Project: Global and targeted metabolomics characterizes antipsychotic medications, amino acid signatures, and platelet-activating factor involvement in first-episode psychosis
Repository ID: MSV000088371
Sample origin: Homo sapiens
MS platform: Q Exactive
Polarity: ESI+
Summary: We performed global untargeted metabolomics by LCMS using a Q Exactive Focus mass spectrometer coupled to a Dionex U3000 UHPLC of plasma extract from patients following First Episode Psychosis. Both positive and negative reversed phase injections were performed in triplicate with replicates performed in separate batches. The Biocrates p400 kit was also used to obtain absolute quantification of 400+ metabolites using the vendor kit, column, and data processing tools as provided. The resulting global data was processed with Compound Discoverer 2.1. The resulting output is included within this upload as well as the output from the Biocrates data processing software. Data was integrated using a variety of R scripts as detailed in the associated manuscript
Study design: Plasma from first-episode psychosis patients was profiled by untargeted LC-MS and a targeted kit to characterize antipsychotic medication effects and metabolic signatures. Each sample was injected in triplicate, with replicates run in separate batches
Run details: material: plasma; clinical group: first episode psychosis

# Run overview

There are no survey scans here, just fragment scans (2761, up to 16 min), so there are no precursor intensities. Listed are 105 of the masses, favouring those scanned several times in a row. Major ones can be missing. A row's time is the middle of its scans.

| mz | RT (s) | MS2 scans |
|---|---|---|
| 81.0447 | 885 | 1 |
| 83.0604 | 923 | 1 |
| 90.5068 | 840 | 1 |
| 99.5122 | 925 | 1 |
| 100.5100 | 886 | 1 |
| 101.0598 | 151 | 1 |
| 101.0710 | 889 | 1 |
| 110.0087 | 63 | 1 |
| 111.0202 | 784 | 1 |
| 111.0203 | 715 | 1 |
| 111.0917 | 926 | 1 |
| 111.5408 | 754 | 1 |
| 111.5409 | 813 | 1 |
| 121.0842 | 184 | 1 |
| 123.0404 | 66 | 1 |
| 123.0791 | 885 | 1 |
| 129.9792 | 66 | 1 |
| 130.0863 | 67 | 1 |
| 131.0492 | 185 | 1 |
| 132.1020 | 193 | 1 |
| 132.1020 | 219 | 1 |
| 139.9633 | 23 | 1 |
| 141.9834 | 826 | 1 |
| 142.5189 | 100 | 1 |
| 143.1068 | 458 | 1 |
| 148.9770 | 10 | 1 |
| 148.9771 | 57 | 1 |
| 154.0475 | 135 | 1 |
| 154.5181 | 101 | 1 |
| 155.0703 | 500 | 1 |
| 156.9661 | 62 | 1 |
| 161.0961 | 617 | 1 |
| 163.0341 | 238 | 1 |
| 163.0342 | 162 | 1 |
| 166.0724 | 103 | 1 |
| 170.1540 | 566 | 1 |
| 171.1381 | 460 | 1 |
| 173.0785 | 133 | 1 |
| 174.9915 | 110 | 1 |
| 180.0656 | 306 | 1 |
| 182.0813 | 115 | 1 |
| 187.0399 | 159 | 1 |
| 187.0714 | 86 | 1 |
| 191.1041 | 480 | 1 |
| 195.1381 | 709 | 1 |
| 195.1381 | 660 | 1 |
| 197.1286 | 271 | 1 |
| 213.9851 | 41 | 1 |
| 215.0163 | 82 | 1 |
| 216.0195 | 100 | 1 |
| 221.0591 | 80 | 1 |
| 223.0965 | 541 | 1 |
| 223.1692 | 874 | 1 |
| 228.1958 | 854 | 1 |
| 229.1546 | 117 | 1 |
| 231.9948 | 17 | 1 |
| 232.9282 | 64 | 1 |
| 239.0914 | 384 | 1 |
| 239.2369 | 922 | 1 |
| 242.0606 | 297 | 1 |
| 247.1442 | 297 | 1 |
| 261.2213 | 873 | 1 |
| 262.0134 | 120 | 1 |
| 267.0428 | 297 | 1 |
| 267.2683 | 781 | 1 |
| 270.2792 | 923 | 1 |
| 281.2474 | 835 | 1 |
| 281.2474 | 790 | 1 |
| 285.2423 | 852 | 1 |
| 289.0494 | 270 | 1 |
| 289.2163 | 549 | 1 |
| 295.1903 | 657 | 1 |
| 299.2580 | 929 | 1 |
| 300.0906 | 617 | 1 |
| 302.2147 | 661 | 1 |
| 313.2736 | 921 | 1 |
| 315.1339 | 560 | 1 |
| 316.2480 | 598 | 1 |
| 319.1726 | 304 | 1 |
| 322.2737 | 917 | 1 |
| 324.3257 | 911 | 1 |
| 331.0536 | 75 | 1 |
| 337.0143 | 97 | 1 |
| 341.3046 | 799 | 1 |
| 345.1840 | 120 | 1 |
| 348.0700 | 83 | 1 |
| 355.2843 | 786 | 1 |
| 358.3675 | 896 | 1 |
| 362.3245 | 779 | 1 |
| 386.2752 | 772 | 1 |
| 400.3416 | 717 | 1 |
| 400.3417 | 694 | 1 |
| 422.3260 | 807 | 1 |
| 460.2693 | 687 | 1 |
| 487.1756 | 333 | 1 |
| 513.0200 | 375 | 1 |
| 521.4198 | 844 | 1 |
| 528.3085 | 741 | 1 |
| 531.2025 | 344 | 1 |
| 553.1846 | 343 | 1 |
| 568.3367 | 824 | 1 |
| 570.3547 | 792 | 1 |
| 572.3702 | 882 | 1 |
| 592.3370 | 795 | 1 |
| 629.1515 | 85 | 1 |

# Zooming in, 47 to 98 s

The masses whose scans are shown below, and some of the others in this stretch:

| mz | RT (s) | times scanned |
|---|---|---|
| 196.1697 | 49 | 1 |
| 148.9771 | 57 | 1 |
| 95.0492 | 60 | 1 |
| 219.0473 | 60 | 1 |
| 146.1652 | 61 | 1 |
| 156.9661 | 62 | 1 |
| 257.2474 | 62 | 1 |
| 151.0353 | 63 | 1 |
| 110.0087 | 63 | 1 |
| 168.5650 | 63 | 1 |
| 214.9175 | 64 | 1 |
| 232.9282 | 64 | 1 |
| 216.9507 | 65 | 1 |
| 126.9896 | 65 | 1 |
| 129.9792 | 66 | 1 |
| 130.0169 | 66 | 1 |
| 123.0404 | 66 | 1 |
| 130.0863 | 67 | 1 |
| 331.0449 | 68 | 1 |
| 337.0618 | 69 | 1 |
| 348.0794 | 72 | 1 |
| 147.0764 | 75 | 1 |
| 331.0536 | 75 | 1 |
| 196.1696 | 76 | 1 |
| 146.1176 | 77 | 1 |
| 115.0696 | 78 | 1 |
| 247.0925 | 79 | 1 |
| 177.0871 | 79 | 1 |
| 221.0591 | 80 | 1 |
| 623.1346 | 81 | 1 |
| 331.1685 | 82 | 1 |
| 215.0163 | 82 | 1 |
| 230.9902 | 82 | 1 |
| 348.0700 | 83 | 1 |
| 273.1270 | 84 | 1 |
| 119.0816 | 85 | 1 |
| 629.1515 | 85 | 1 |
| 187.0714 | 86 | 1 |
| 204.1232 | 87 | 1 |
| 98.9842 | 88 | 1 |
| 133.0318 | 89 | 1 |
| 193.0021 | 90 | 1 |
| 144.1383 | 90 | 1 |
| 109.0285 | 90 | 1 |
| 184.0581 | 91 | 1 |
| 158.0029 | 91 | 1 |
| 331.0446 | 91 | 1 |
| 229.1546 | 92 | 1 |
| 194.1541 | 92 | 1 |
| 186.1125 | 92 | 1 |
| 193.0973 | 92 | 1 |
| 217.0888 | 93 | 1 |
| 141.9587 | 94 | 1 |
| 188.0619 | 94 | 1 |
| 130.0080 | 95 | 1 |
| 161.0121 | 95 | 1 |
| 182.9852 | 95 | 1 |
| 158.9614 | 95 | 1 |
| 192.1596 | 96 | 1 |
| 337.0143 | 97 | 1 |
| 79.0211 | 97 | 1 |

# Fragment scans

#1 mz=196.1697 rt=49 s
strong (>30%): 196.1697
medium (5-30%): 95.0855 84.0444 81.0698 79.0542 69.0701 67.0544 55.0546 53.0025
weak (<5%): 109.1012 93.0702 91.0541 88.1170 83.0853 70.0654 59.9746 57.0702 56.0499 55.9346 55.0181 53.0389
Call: Likely formula C12H21NO ([M+H]+, ion C12H22NO+). Confidence 0.75.
Annotated peaks: 53.0025 = C3HO+ | 53.0389 = C4H5+ | 55.0181 = C3H3O+ | 55.0546 = C4H7+ | 56.0499 = C3H6N+ | 57.0702 = C4H9+ | 67.0544 = C5H7+ | 69.0701 = C5H9+ | 70.0654 = C4H8N+ | 79.0542 = C6H7+ | 81.0698 = C6H9+ | 83.0853 = C6H11+ | 84.0444 = C4H6NO+ | 91.0541 = C7H7+ | 93.0702 = C7H9+ | 95.0855 = C7H11+ | 109.1012 = C8H13+ | 196.1697 = C12H22NO+ (precursor)
Structure candidates for C12H21NO [M+H]+, most likely first: 5-[(E)-oct-1-enyl]pyrrolidin-2-one, CCCCCCC=CC1CCC(=O)N1 (16%) | not listed (84%)

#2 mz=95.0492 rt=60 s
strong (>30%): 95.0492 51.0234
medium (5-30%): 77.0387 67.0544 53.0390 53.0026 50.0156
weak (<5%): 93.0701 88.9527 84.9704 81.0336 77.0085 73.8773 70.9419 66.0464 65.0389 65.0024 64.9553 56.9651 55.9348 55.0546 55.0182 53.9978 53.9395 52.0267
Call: Composition C6H7O+; not identified further. Confidence 1.00. Class: Phenols. May be an in-source fragment.
Annotated peaks: 50.0156 = C4H2+• | 51.0234 = C4H3+ | 53.0026 = C3HO+ | 53.0390 = C4H5+ | 55.0182 = C3H3O+ | 65.0389 = C5H5+ | 67.0544 = C5H7+ | 77.0387 = C6H5+ | 95.0492 = C6H7O+ (precursor)

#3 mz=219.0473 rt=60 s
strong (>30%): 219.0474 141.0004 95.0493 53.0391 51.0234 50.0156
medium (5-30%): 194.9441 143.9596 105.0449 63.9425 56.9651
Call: Best structure, with high confidence: Diphenylsulfone, O=S(=O)(c1ccccc1)c1ccccc1 (C12H10O2S, [M+H]+). Confidence 0.93. Class: Benzene and substituted derivatives.
Annotated peaks: 50.0156 = C4H2+• | 51.0234 = C4H3+ | 53.0391 = C4H5+ | 95.0493 = C6H7O+ | 141.0004 = C6H5O2S+ (*S(=O)(=O)c1ccccc1) | 219.0474 = C12H11O2S+ (precursor)
Structure candidates for C12H10O2S [M+H]+, most likely first: Diphenylsulfone, O=S(=O)(c1ccccc1)c1ccccc1 (93%) | not listed (7%)

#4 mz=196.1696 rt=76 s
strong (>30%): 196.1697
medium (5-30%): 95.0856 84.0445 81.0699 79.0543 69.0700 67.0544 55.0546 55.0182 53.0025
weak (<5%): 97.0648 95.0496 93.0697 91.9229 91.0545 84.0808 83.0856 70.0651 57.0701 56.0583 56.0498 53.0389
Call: Likely formula C12H21NO ([M+H]+, ion C12H22NO+). Confidence 0.75.
Annotated peaks: 53.0025 = C3HO+ | 53.0389 = C4H5+ | 55.0182 = C3H3O+ | 55.0546 = C4H7+ | 56.0498 = C3H6N+ | 57.0701 = C4H9+ | 67.0544 = C5H7+ | 69.0700 = C5H9+ | 70.0651 = C4H8N+ | 79.0543 = C6H7+ | 81.0699 = C6H9+ | 83.0856 = C6H11+ | 84.0445 = C4H6NO+ | 84.0808 = C5H10N+ | 91.0545 = C7H7+ | 93.0697 = C7H9+ | 95.0496 = C6H7O+ | 95.0856 = C7H11+ | 97.0648 = C6H9O+ | 196.1697 = C12H22NO+ (precursor)
Structure candidates for C12H21NO [M+H]+, most likely first: 5-[(E)-oct-1-enyl]pyrrolidin-2-one, CCCCCCC=CC1CCC(=O)N1 (16%) | not listed (84%)

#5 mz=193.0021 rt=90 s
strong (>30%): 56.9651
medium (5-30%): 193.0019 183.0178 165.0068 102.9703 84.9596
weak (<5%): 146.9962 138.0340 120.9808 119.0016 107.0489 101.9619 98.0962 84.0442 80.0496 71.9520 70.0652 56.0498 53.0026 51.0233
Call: Probably not a sample metabolite as such: calcium adduct ion, CaC4H9O6+. Confidence 0.95.

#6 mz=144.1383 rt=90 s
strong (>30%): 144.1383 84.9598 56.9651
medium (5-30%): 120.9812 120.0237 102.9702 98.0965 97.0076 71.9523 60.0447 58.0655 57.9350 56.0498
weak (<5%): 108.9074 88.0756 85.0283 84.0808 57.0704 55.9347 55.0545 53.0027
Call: Best ion formula, uncertain: C8H18NO+. This spectrum alone may not be enough to confirm it. Much of the strong signal is not assigned to this ion.

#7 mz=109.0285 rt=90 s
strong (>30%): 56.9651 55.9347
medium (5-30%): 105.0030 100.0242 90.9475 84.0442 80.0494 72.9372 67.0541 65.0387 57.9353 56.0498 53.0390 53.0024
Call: Fragments with one fitting formula: 65.0387 C5H5+, 53.0390 C4H5+.

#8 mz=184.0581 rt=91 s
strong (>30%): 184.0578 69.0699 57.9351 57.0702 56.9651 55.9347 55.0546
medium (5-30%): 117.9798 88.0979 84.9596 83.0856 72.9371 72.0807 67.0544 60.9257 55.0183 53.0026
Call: Likely Glutamic acid gamma methyl ester, COC(=O)CCC(N)C(=O)O (C6H11NO4, [M+Na]+). Confidence 0.74. Class: Carboxylic acids and derivatives. Another ion of the same compound would help confirm this.
Annotated peaks: 53.0026 = C3HO+ | 55.0183 = C3H3O+ | 55.0546 = C4H7+ | 57.0702 = C4H9+ | 67.0544 = C5H7+ | 69.0699 = C5H9+ | 72.0807 = C4H10N+ | 184.0578 = C6H11NNaO4+ (precursor)

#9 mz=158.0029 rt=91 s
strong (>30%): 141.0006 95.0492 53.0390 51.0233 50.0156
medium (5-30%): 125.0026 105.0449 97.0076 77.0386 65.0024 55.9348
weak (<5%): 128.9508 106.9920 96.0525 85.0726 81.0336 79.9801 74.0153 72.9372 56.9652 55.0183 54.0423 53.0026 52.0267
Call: No confident match or formula.

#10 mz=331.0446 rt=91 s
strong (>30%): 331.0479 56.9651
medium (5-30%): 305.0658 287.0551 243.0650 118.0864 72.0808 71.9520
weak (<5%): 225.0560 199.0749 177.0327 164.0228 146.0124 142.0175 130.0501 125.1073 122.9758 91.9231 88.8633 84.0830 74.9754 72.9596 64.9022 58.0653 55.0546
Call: Neutral losses: CO2 to 287.0551. Fragments with one fitting formula: 118.0864 C5H12NO2+, 72.0808 C4H10N+.

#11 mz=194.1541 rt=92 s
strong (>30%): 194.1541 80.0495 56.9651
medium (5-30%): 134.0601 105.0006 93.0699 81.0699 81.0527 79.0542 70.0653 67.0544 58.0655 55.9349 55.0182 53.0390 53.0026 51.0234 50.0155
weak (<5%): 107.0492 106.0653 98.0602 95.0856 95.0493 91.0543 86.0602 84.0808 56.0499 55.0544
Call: Best ion formula, uncertain: C12H20NO+. A better scan would help confirm this. Confidence 0.72.
Annotated peaks: 50.0155 = C4H2+• | 51.0234 = C4H3+ | 53.0026 = C3HO+ | 53.0390 = C4H5+ | 55.0182 = C3H3O+ | 55.0544 = C4H7+ | 56.0499 = C3H6N+ | 58.0655 = C3H8N+ | 67.0544 = C5H7+ | 70.0653 = C4H8N+ | 79.0542 = C6H7+ | 80.0495 = C5H6N+ | 81.0699 = C6H9+ | 84.0808 = C5H10N+ | 86.0602 = C4H8NO+ | 91.0543 = C7H7+ | 93.0699 = C7H9+ | 95.0493 = C6H7O+ | 95.0856 = C7H11+ | 98.0602 = C5H8NO+ | 106.0653 = C7H8N+ | 107.0492 = C7H7O+ | 194.1541 = C12H20NO+ (precursor)

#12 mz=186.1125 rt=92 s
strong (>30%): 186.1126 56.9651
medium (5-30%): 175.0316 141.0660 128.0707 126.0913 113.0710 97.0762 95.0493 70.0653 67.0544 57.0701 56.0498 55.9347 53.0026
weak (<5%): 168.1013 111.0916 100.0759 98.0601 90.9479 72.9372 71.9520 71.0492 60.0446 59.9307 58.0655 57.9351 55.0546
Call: Best ion formula, uncertain: C9H16NO3+. A better scan would help confirm this. Much of the strong signal is not assigned to this ion.

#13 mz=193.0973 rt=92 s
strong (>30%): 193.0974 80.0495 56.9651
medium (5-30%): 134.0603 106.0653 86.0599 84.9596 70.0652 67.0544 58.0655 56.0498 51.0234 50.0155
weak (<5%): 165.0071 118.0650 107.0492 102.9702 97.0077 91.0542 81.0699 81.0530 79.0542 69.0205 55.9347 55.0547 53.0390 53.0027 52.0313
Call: Likely 3-Hydroxycotinine, CN1C(=O)C(O)CC1c1cccnc1 (C10H12N2O2, [M+H]+). Confidence 0.86. Class: Pyridines and derivatives.
Annotated peaks: 51.0234 = C4H3+ | 53.0390 = C4H5+ | 56.0498 = C3H6N+ | 58.0655 = C3H8N+ | 67.0544 = C5H7+ | 70.0652 = C4H8N+ pyrrolinium (proline/pyrrolidine immonium) | 80.0495 = C5H6N+ (*c1cccnc1) | 86.0599 = C4H8NO+ | 106.0653 = C7H8N+ | 134.0603 = C8H8NO+ | 193.0974 = C10H13N2O2+ (precursor)
Structure candidates for C10H12N2O2 [M+H]+, most likely first: 3-Hydroxycotinine, CN1C(=O)C(O)CC1c1cccnc1 (86%) | not listed (14%)

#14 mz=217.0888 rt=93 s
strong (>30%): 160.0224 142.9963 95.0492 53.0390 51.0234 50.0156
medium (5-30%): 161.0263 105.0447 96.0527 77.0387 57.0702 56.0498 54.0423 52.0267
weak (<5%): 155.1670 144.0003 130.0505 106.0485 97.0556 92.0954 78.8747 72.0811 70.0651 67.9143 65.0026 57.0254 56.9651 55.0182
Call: Fragments with one fitting formula: 95.0492 C6H7O+, 57.0702 C4H9+, 53.0390 C4H5+, 51.0234 C4H3+. Formula candidates: C10H17O3S+, score 0.18.

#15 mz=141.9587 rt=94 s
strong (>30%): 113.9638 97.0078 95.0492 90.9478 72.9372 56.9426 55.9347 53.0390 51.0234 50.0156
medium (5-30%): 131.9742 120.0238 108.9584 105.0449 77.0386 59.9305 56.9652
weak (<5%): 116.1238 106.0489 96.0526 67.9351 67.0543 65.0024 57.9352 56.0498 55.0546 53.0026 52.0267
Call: Probably not a sample metabolite as such: iron adduct ion, FeC3H4NO2+. Confidence 0.97.

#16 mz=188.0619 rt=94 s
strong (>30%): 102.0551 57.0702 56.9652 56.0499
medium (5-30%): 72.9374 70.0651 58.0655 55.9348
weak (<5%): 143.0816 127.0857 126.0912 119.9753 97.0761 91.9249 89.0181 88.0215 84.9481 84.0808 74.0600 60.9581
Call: Not annotated.

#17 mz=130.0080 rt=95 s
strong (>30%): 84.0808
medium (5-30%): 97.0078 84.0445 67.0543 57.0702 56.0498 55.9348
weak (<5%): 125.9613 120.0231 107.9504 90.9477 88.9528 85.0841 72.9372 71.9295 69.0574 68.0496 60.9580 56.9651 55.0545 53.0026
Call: Unknown.

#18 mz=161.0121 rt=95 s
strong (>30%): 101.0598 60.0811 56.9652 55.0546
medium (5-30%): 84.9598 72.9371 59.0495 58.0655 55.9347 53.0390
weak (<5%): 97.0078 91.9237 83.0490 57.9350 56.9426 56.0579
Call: Fragments with one fitting formula: 53.0390 C4H5+.

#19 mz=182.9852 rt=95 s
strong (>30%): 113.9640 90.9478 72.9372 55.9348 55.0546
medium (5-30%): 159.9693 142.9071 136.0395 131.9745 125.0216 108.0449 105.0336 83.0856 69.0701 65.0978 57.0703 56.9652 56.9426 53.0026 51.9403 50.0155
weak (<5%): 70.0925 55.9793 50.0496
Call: Likely inorganic or metal-containing ion. Confidence 0.80.

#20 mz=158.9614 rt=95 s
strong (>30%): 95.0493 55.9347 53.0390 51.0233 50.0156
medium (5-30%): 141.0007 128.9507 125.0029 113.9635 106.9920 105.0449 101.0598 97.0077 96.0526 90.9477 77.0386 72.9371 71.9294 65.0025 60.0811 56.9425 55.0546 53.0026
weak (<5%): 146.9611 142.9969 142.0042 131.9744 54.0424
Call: Likely salt cluster ion. Confidence 0.97.

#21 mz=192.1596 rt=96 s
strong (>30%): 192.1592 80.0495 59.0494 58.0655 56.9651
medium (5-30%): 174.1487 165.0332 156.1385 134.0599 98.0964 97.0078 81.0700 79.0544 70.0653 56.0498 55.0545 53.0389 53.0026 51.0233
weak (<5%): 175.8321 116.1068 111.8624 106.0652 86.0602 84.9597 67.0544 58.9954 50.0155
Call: Likely Triisopropanolamine, CC(O)CN(CC(C)O)CC(C)O (C9H21NO3, [M+H]+). Confidence 0.86. Class: Organonitrogen compounds.
Annotated peaks: 51.0233 = C4H3+ | 53.0026 = C3HO+ | 53.0389 = C4H5+ | 55.0545 = C4H7+ | 56.0498 = C3H6N+ | 58.0655 = C3H8N+ | 59.0494 = C3H7O+ | 67.0544 = C5H7+ | 70.0653 = C4H8N+ | 79.0544 = C6H7+ | 80.0495 = C5H6N+ | 81.0700 = C6H9+ | 86.0602 = C4H8NO+ | 98.0964 = C6H12N+ | 116.1068 = C6H14NO+ | 156.1385 = C9H18NO+ | 174.1487 = C9H20NO2+ | 192.1592 = C9H22NO3+ (precursor)
Structure candidates for C9H21NO3 [M+H]+, most likely first: Triisopropanolamine, CC(O)CN(CC(C)O)CC(C)O (86%) | not listed (14%)

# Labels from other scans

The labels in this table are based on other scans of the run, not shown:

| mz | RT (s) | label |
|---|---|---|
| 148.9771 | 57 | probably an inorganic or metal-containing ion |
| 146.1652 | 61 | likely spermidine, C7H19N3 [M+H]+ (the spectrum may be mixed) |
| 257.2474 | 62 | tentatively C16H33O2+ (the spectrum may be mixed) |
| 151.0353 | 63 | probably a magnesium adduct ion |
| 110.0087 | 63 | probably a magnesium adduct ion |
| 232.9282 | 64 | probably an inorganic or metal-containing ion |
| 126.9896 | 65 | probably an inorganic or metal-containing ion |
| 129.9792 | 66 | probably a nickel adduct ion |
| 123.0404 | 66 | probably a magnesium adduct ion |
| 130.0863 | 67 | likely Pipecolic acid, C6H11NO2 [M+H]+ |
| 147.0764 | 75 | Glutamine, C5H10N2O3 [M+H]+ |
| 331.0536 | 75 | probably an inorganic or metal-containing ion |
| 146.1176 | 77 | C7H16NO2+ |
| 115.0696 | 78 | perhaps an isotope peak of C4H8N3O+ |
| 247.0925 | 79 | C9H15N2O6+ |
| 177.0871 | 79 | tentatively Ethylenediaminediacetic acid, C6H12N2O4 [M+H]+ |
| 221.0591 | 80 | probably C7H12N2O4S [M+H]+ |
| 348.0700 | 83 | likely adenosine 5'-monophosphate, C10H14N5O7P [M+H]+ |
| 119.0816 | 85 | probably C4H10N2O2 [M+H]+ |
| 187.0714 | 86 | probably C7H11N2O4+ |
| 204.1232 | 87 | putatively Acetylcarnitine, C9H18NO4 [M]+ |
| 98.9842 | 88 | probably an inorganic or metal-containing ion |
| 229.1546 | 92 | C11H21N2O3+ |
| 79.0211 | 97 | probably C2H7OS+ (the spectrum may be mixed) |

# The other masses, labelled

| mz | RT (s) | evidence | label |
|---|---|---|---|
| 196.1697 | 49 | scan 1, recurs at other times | probably C12H21NO [M+H]+ (perhaps background, or a peak's tail) |
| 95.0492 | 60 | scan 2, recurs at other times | C6H7O+ (perhaps background, or a peak's tail) |
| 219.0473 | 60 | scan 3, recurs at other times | Diphenylsulfone, C12H10O2S [M+H]+, usually a lab contaminant (perhaps background, or a peak's tail) |
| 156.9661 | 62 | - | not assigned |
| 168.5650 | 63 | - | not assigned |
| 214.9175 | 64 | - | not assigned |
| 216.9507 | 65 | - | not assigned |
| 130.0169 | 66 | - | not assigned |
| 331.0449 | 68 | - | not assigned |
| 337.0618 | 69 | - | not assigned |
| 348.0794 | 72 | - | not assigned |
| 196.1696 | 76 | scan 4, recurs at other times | probably C12H21NO [M+H]+ (perhaps background, or a peak's tail) |
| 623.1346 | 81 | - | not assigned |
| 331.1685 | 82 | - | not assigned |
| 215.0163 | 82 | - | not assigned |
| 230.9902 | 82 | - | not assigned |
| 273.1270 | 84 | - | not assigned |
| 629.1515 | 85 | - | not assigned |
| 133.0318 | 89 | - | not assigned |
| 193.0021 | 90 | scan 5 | probably a calcium adduct ion |
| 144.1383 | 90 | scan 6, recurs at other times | tentatively C8H18NO+ (the spectrum may be mixed) (perhaps background, or a peak's tail) |
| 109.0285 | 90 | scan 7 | not assigned |
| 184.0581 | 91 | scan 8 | likely Glutamic acid gamma methyl ester, C6H11NO4 [M+Na]+ |
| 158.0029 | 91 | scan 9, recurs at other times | not assigned (perhaps background, or a peak's tail) |
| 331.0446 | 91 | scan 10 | not assigned |
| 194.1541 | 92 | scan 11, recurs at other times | tentatively C12H20NO+ (perhaps background, or a peak's tail) |
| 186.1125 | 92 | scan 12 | tentatively C9H16NO3+ (the spectrum may be mixed) |
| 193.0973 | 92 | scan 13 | likely 3-Hydroxycotinine, C10H12N2O2 [M+H]+ |
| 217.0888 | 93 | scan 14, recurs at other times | not assigned (perhaps background, or a peak's tail) |
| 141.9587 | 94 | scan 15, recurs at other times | probably an iron adduct ion (perhaps background, or a peak's tail) |
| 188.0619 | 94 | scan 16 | not assigned |
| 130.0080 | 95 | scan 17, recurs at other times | not assigned (perhaps background, or a peak's tail) |
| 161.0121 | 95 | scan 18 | not assigned |
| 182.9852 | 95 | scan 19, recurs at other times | probably an inorganic or metal-containing ion (perhaps background, or a peak's tail) |
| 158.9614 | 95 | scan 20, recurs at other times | probably a salt cluster ion (perhaps background, or a peak's tail) |
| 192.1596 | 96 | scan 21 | likely Triisopropanolamine, C9H21NO3 [M+H]+, usually a lab contaminant |
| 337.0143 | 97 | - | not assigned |